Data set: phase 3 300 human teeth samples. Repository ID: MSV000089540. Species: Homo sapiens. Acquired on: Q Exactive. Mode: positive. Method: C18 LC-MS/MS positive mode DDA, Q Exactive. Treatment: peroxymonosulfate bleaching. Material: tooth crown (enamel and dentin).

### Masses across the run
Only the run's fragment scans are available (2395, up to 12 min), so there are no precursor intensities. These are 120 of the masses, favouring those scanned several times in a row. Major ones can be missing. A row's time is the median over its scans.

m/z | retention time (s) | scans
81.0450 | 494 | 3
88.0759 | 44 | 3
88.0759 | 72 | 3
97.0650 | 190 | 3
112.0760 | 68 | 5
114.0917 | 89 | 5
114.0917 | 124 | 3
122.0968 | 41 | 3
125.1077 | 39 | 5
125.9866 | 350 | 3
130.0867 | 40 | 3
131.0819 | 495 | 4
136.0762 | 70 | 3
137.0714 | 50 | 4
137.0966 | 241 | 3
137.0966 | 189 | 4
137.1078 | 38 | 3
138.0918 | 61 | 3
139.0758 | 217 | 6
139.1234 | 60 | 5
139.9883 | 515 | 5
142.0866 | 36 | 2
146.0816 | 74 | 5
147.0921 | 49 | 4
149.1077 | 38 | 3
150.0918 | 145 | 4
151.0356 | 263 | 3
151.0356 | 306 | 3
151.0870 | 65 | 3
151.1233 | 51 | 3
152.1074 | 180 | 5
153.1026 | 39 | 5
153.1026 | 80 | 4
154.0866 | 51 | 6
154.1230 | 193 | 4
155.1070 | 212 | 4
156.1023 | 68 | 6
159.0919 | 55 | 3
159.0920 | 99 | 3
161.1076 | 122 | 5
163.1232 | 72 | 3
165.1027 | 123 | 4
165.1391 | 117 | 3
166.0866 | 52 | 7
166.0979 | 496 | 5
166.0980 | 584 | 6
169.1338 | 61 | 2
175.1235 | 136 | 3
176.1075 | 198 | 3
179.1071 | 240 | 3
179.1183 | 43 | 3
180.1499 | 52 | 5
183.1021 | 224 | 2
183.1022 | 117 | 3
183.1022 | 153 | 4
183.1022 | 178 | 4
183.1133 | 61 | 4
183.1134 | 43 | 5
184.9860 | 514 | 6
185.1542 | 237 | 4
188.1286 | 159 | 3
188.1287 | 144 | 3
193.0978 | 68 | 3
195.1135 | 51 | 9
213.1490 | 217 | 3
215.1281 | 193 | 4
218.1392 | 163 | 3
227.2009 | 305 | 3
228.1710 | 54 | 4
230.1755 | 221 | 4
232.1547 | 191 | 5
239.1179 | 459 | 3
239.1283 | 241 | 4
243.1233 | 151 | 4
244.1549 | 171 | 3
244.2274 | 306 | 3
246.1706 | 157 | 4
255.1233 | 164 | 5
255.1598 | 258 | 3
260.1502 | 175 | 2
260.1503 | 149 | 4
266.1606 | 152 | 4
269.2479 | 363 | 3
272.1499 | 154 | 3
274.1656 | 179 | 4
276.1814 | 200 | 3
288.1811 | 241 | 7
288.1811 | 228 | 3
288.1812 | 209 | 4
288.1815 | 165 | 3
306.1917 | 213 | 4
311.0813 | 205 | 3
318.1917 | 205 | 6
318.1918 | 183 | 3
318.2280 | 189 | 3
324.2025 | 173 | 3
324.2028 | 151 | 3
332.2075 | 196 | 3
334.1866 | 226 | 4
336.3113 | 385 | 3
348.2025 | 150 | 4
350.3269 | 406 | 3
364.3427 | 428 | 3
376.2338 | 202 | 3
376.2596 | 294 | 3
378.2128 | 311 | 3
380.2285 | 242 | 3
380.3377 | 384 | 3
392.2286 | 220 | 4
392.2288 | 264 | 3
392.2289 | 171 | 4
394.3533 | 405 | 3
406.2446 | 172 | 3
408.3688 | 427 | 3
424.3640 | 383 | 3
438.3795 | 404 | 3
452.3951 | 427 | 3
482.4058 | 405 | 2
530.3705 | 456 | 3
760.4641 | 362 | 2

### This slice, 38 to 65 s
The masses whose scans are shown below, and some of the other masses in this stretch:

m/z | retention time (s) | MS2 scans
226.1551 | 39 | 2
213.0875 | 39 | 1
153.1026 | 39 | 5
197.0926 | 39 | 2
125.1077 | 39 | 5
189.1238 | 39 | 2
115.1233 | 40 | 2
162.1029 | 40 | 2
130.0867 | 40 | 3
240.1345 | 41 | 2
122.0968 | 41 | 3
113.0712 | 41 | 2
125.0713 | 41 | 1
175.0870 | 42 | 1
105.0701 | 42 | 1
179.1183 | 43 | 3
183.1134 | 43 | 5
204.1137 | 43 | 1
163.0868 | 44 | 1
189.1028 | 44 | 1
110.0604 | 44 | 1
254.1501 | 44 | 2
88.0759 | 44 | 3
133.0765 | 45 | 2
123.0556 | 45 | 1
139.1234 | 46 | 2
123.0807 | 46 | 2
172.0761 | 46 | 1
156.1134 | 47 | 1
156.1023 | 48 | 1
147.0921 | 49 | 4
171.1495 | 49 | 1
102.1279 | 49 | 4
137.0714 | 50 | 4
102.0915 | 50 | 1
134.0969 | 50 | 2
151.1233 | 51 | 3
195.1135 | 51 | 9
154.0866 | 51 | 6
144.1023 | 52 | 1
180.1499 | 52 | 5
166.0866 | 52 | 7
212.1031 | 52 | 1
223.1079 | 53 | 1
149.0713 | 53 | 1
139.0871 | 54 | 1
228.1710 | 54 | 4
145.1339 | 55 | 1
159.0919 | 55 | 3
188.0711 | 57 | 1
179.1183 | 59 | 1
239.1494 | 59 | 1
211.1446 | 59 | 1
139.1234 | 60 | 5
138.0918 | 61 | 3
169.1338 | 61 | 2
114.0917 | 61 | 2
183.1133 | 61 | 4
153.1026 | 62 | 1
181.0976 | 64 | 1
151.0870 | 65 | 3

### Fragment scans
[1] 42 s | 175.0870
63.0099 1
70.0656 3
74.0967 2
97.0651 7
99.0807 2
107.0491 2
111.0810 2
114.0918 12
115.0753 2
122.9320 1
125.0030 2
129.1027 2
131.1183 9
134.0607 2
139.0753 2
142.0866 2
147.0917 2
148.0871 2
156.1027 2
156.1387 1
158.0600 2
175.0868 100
Tentative composition C10H11N2O+. This scan alone may not settle the call.

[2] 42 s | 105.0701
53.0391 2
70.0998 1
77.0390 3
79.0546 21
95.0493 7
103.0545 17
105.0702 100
Composition C8H9+; not identified further.

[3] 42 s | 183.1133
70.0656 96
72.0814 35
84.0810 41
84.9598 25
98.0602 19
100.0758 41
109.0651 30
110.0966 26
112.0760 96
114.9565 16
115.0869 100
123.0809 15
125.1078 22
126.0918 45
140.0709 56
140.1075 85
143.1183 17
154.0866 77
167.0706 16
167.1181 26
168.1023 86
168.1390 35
Tentative composition C9H15N2O2+.
Peak formulas, by exact mass:
- 70.0656: C4H8N+
- 72.0814: C4H10N+
- 84.0810: C5H10N+
- 98.0602: C5H8NO+
- 100.0758: C5H10NO+
- 109.0651: C7H9O+
- 110.0966: C7H12N+
- 112.0760: C6H10NO+
- 115.0869: C5H11N2O+
- 125.1078: C7H13N2+
- 126.0918: C7H12NO+
- 140.0709: C7H10NO2+
- 140.1075: C8H14NO+
- 154.0866: C8H12NO2+

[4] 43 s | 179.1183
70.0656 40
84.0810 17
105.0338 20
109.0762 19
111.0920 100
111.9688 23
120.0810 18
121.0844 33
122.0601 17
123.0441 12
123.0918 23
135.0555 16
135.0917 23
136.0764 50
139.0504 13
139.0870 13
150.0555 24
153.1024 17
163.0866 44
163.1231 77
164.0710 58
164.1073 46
Tentative composition C10H15N2O+. Possibly formed in the source.
Peak formulas, by exact mass:
- 70.0656: C4H8N+
- 84.0810: C5H10N+
- 105.0338: C7H5O+
- 109.0762: C6H9N2+
- 111.0920: C6H11N2+
- 120.0810: C8H10N+
- 122.0601: C7H8NO+
- 135.0555: C7H7N2O+
- 135.0917: C8H11N2+
- 136.0764: C8H10NO+
- 139.0870: C7H11N2O+
- 153.1024: C8H13N2O+
- 163.0866: C9H11N2O+

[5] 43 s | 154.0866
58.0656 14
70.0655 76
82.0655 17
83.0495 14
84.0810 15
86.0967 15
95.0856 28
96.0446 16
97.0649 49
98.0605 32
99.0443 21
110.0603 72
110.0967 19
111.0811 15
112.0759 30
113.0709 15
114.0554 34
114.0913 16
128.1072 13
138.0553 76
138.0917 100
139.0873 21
Tentative composition C8H12NO2+.
Peak formulas, by exact mass:
- 58.0656: C3H8N+
- 70.0655: C4H8N+
- 82.0655: C5H8N+
- 83.0495: C5H7O+
- 84.0810: C5H10N+
- 95.0856: C7H11+
- 96.0446: C5H6NO+
- 97.0649: C6H9O+
- 98.0605: C5H8NO+
- 99.0443: C5H7O2+
- 110.0603: C6H8NO+
- 110.0967: C7H12N+
- 111.0811: C7H11O+
- 112.0759: C6H10NO+
- 114.0554: C5H8NO2+
- 138.0553: C7H8NO2+

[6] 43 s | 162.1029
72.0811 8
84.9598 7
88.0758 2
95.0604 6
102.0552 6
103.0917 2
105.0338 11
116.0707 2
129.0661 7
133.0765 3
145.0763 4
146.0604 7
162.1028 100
Tentative composition C9H12N3+.

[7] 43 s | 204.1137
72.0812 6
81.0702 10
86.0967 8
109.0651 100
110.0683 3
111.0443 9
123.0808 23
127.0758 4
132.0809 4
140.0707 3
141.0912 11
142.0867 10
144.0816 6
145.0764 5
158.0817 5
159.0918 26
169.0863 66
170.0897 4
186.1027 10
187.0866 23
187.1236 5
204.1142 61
Tentative composition C11H14N3O+. This scan alone may not settle the call.
Peak formulas, by exact mass:
- 72.0812: C4H10N+
- 81.0702: C6H9+
- 109.0651: C7H9O+
- 132.0809: C9H10N+
- 144.0816: C10H10N+
- 145.0764: C9H9N2+
- 159.0918: C10H11N2+
- 186.1027: C11H12N3+
- 187.0866: C11H11N2O+
- 204.1142: C11H14N3O+ (precursor)

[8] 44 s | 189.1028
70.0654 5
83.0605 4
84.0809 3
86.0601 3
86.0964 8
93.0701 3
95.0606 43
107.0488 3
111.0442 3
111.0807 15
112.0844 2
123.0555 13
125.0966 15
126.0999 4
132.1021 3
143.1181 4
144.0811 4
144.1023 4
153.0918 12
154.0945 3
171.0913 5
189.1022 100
Tentative composition C11H13N2O+.
Peak formulas, by exact mass:
- 70.0654: C4H8N+
- 83.0605: C4H7N2+
- 84.0809: C5H10N+
- 86.0601: C4H8NO+
- 93.0701: C7H9+
- 95.0606: C5H7N2+
- 107.0488: C7H7O+
- 111.0807: C7H11O+
- 123.0555: C6H7N2O+
- 144.0811: C10H10N+
- 171.0913: C11H11N2+
- 189.1022: C11H13N2O+ (precursor)

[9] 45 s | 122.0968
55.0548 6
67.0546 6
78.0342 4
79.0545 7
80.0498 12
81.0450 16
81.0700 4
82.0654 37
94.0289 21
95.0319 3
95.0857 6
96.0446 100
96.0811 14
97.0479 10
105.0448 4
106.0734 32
Composition C8H12N+; not identified further. This scan alone may not settle the call. Much of the strong signal is not assigned to this ion.

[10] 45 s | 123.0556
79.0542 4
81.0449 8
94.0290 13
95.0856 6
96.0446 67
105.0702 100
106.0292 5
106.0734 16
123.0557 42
Ion C6H7N2O+, likely [M+H]+ of C6H6N2O; structure open.

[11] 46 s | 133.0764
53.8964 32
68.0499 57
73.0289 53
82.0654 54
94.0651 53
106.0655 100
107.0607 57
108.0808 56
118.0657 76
Tentative composition C8H9N2+.

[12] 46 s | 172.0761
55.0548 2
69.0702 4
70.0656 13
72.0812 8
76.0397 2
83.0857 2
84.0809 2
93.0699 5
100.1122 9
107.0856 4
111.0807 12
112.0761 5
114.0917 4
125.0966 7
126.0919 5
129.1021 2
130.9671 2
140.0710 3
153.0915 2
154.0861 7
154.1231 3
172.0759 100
Tentative composition C11H10NO+. This ion alone may not settle the call.

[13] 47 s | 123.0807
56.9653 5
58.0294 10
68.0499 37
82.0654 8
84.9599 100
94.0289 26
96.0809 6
Composition C8H11O+; not identified further. This scan alone may not settle the call. Much of the strong signal is not assigned to this ion.

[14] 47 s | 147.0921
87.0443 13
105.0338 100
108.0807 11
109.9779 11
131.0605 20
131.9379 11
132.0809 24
Tentative composition C9H11N2+. This scan alone may not settle the call. Much of the strong signal is not assigned to this ion.

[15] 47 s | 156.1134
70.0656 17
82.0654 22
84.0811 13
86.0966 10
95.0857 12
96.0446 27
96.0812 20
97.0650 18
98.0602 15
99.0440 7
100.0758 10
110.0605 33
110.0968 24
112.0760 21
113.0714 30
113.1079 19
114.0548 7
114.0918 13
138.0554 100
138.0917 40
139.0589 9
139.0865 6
Ion C7H14N3O+, likely [M+H]+ of C7H13N3O; structure open.
Peak formulas, by exact mass:
- 70.0656: C4H8N+
- 82.0654: C5H8N+
- 84.0811: C5H10N+
- 86.0966: C5H12N+
- 96.0446: C5H6NO+
- 96.0812: C6H10N+
- 97.0650: C6H9O+
- 98.0602: C5H8NO+
- 100.0758: C5H10NO+
- 110.0605: C6H8NO+
- 112.0760: C6H10NO+
- 113.0714: C5H9N2O+
- 113.1079: C6H13N2+
- 114.0918: C6H12NO+
- 139.0865: C7H11N2O+

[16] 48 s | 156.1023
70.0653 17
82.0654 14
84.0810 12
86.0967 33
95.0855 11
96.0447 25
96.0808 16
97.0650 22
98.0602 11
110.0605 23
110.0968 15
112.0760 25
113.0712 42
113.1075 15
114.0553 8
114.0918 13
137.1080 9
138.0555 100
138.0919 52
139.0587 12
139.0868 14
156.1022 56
Composition C8H14NO2+; not identified further.
Peak formulas, by exact mass:
- 70.0653: C4H8N+
- 82.0654: C5H8N+
- 84.0810: C5H10N+
- 86.0967: C5H12N+
- 95.0855: C7H11+
- 96.0447: C5H6NO+
- 96.0808: C6H10N+
- 97.0650: C6H9O+
- 98.0602: C5H8NO+
- 110.0605: C6H8NO+
- 110.0968: C7H12N+
- 112.0760: C6H10NO+
- 114.0553: C5H8NO2+
- 114.0918: C6H12NO+
- 138.0919: C8H12NO+
- 156.1022: C8H14NO2+ (precursor)

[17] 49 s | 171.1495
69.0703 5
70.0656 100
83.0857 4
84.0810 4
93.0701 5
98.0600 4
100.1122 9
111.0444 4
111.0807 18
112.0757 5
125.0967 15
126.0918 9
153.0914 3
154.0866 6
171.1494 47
Ion C9H19N2O+, likely [M+H]+ of C9H18N2O; structure open. Class: Carboxylic acids and derivatives.
Peak formulas, by exact mass:
- 69.0703: C5H9+
- 70.0656: C4H8N+
- 84.0810: C5H10N+
- 93.0701: C7H9+
- 100.1122: C6H14N+
- 111.0807: C7H11O+
- 112.0757: C6H10NO+
- 125.0967: C8H13O+
- 126.0918: C7H12NO+
- 171.1494: C9H19N2O+ (precursor)

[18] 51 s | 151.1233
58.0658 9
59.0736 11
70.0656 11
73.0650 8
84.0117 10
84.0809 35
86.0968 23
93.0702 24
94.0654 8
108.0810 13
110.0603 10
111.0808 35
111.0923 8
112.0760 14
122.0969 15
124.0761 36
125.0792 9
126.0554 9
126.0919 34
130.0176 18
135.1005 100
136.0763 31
Composition C9H15N2+; not identified further. This scan alone may not settle the call. Much of the strong signal is not assigned to this ion.

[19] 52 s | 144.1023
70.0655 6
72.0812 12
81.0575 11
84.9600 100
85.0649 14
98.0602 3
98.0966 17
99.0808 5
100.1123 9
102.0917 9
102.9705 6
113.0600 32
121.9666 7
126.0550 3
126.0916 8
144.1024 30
Composition C7H14NO2+; not identified further.

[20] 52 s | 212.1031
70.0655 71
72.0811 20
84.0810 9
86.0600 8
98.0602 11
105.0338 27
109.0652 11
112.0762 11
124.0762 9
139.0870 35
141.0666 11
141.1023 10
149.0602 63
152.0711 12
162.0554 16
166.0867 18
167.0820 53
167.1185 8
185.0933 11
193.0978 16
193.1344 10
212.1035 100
Ion C9H14N3O3+, likely [M+H]+ of C9H13N3O3; structure open.
Peak formulas, by exact mass:
- 70.0655: C4H8N+
- 72.0811: C4H10N+
- 84.0810: C5H10N+
- 86.0600: C4H8NO+
- 98.0602: C5H8NO+
- 105.0338: C7H5O+
- 109.0652: C7H9O+
- 112.0762: C6H10NO+
- 124.0762: C7H10NO+
- 139.0870: C7H11N2O+
- 141.0666: C6H9N2O2+
- 141.1023: C7H13N2O+
- 152.0711: C8H10NO2+
- 167.0820: C8H11N2O2+
- 185.0933: C8H13N2O3+
- 212.1035: C9H14N3O3+ (precursor)

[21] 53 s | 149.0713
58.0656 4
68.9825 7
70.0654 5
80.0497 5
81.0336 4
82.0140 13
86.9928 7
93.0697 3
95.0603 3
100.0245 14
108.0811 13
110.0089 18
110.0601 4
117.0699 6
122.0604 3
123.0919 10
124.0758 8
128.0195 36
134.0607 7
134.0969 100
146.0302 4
Composition C8H9N2O+; not identified further. Possibly formed in the source. Much of the strong signal is not assigned to this ion.

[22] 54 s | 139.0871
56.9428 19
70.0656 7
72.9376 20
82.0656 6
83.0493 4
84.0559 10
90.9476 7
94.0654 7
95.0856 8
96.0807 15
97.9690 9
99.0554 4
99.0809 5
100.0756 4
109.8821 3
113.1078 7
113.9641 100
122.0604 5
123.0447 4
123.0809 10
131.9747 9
Tentative composition C7H11N2O+. Much of the strong signal is not assigned to this ion.

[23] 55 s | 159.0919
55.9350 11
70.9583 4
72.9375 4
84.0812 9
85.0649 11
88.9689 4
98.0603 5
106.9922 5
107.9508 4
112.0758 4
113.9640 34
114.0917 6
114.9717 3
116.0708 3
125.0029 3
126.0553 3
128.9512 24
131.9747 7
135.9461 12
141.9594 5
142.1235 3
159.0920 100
Tentative composition C10H11N2+. This scan alone may not settle the call.

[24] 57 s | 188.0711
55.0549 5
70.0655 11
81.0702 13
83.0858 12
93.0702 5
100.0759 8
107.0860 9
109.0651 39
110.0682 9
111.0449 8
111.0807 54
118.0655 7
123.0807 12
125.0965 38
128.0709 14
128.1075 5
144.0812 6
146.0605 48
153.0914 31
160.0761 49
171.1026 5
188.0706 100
Tentative composition C11H10NO2+.

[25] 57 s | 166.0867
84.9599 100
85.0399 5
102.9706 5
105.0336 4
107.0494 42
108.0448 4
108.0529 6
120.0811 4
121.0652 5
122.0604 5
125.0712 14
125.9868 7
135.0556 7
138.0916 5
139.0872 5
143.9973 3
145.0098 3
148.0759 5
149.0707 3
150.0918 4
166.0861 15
Composition C9H12NO2+; not identified further. Much of the strong signal is not assigned to this ion.

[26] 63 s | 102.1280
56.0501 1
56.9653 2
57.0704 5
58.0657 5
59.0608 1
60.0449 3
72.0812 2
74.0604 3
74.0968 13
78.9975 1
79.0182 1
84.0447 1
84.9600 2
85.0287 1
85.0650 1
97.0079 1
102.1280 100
Likely Triethylamine, CCN(CC)CC (C6H15N, [M+H]+). Class: Organonitrogen compounds.
Candidates for C6H15N [M+H]+, with the chance of each:
- Triethylamine, CCN(CC)CC (73%)
- none of these (27%)
Peak formulas, by exact mass:
- 57.0704: C4H9+
- 58.0657: C3H8N+
- 72.0812: C4H10N+
- 74.0968: C4H12N+
- 102.1280: C6H16N+ (precursor)

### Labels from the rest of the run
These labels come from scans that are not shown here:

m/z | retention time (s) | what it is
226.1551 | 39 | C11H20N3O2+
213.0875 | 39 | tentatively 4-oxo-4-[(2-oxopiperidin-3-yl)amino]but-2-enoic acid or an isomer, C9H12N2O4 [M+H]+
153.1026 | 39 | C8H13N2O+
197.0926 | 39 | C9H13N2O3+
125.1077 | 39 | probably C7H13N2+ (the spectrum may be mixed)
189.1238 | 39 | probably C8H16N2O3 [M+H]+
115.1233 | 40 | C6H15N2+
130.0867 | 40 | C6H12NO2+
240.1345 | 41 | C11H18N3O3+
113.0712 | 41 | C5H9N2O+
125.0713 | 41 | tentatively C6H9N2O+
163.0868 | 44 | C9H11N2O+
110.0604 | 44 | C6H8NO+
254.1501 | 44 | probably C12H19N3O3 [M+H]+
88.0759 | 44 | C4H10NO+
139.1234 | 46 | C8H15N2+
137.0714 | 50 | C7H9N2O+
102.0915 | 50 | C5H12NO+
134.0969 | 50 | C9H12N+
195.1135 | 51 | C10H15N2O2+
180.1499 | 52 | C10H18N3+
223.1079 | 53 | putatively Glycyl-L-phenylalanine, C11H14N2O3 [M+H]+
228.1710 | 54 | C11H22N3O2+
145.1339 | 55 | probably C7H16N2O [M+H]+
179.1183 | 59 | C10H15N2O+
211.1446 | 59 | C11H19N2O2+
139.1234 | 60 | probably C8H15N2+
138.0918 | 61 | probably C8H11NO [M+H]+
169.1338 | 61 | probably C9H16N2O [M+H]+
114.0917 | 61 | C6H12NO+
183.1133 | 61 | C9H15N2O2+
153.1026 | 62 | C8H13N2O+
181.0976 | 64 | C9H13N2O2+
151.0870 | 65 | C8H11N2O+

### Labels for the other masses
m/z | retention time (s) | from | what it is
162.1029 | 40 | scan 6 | tentatively C9H12N3+
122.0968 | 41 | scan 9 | probably C8H12N+ (the spectrum may be mixed)
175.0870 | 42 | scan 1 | tentatively C10H11N2O+
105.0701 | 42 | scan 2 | probably C8H9+
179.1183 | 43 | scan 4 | tentatively C10H15N2O+
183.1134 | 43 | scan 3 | tentatively C9H15N2O2+
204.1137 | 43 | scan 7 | tentatively C11H14N3O+
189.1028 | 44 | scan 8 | tentatively C11H13N2O+
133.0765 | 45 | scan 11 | tentatively C8H9N2+
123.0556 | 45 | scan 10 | probably C6H6N2O [M+H]+
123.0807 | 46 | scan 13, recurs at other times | probably C8H11O+ (the spectrum may be mixed) (perhaps background, or a peak's tail)
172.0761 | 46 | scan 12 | tentatively C11H10NO+
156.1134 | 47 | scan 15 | probably C7H13N3O [M+H]+
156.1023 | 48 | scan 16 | C8H14NO2+
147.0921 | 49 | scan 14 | tentatively C9H11N2+ (the spectrum may be mixed)
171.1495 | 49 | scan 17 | probably C9H18N2O [M+H]+
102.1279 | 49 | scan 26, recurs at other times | likely Triethylamine, C6H15N [M+H]+, usually a lab contaminant (perhaps background, or a peak's tail)
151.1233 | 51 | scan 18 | probably C9H15N2+ (the spectrum may be mixed)
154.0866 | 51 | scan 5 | tentatively C8H12NO2+
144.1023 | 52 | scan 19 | probably C7H14NO2+
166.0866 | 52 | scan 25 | probably C9H12NO2+ (the spectrum may be mixed)
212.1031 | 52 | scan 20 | probably C9H13N3O3 [M+H]+
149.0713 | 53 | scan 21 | probably C8H9N2O+ (the spectrum may be mixed)
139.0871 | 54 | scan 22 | tentatively C7H11N2O+ (the spectrum may be mixed)
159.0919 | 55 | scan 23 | tentatively C10H11N2+
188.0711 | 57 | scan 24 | tentatively C11H10NO2+
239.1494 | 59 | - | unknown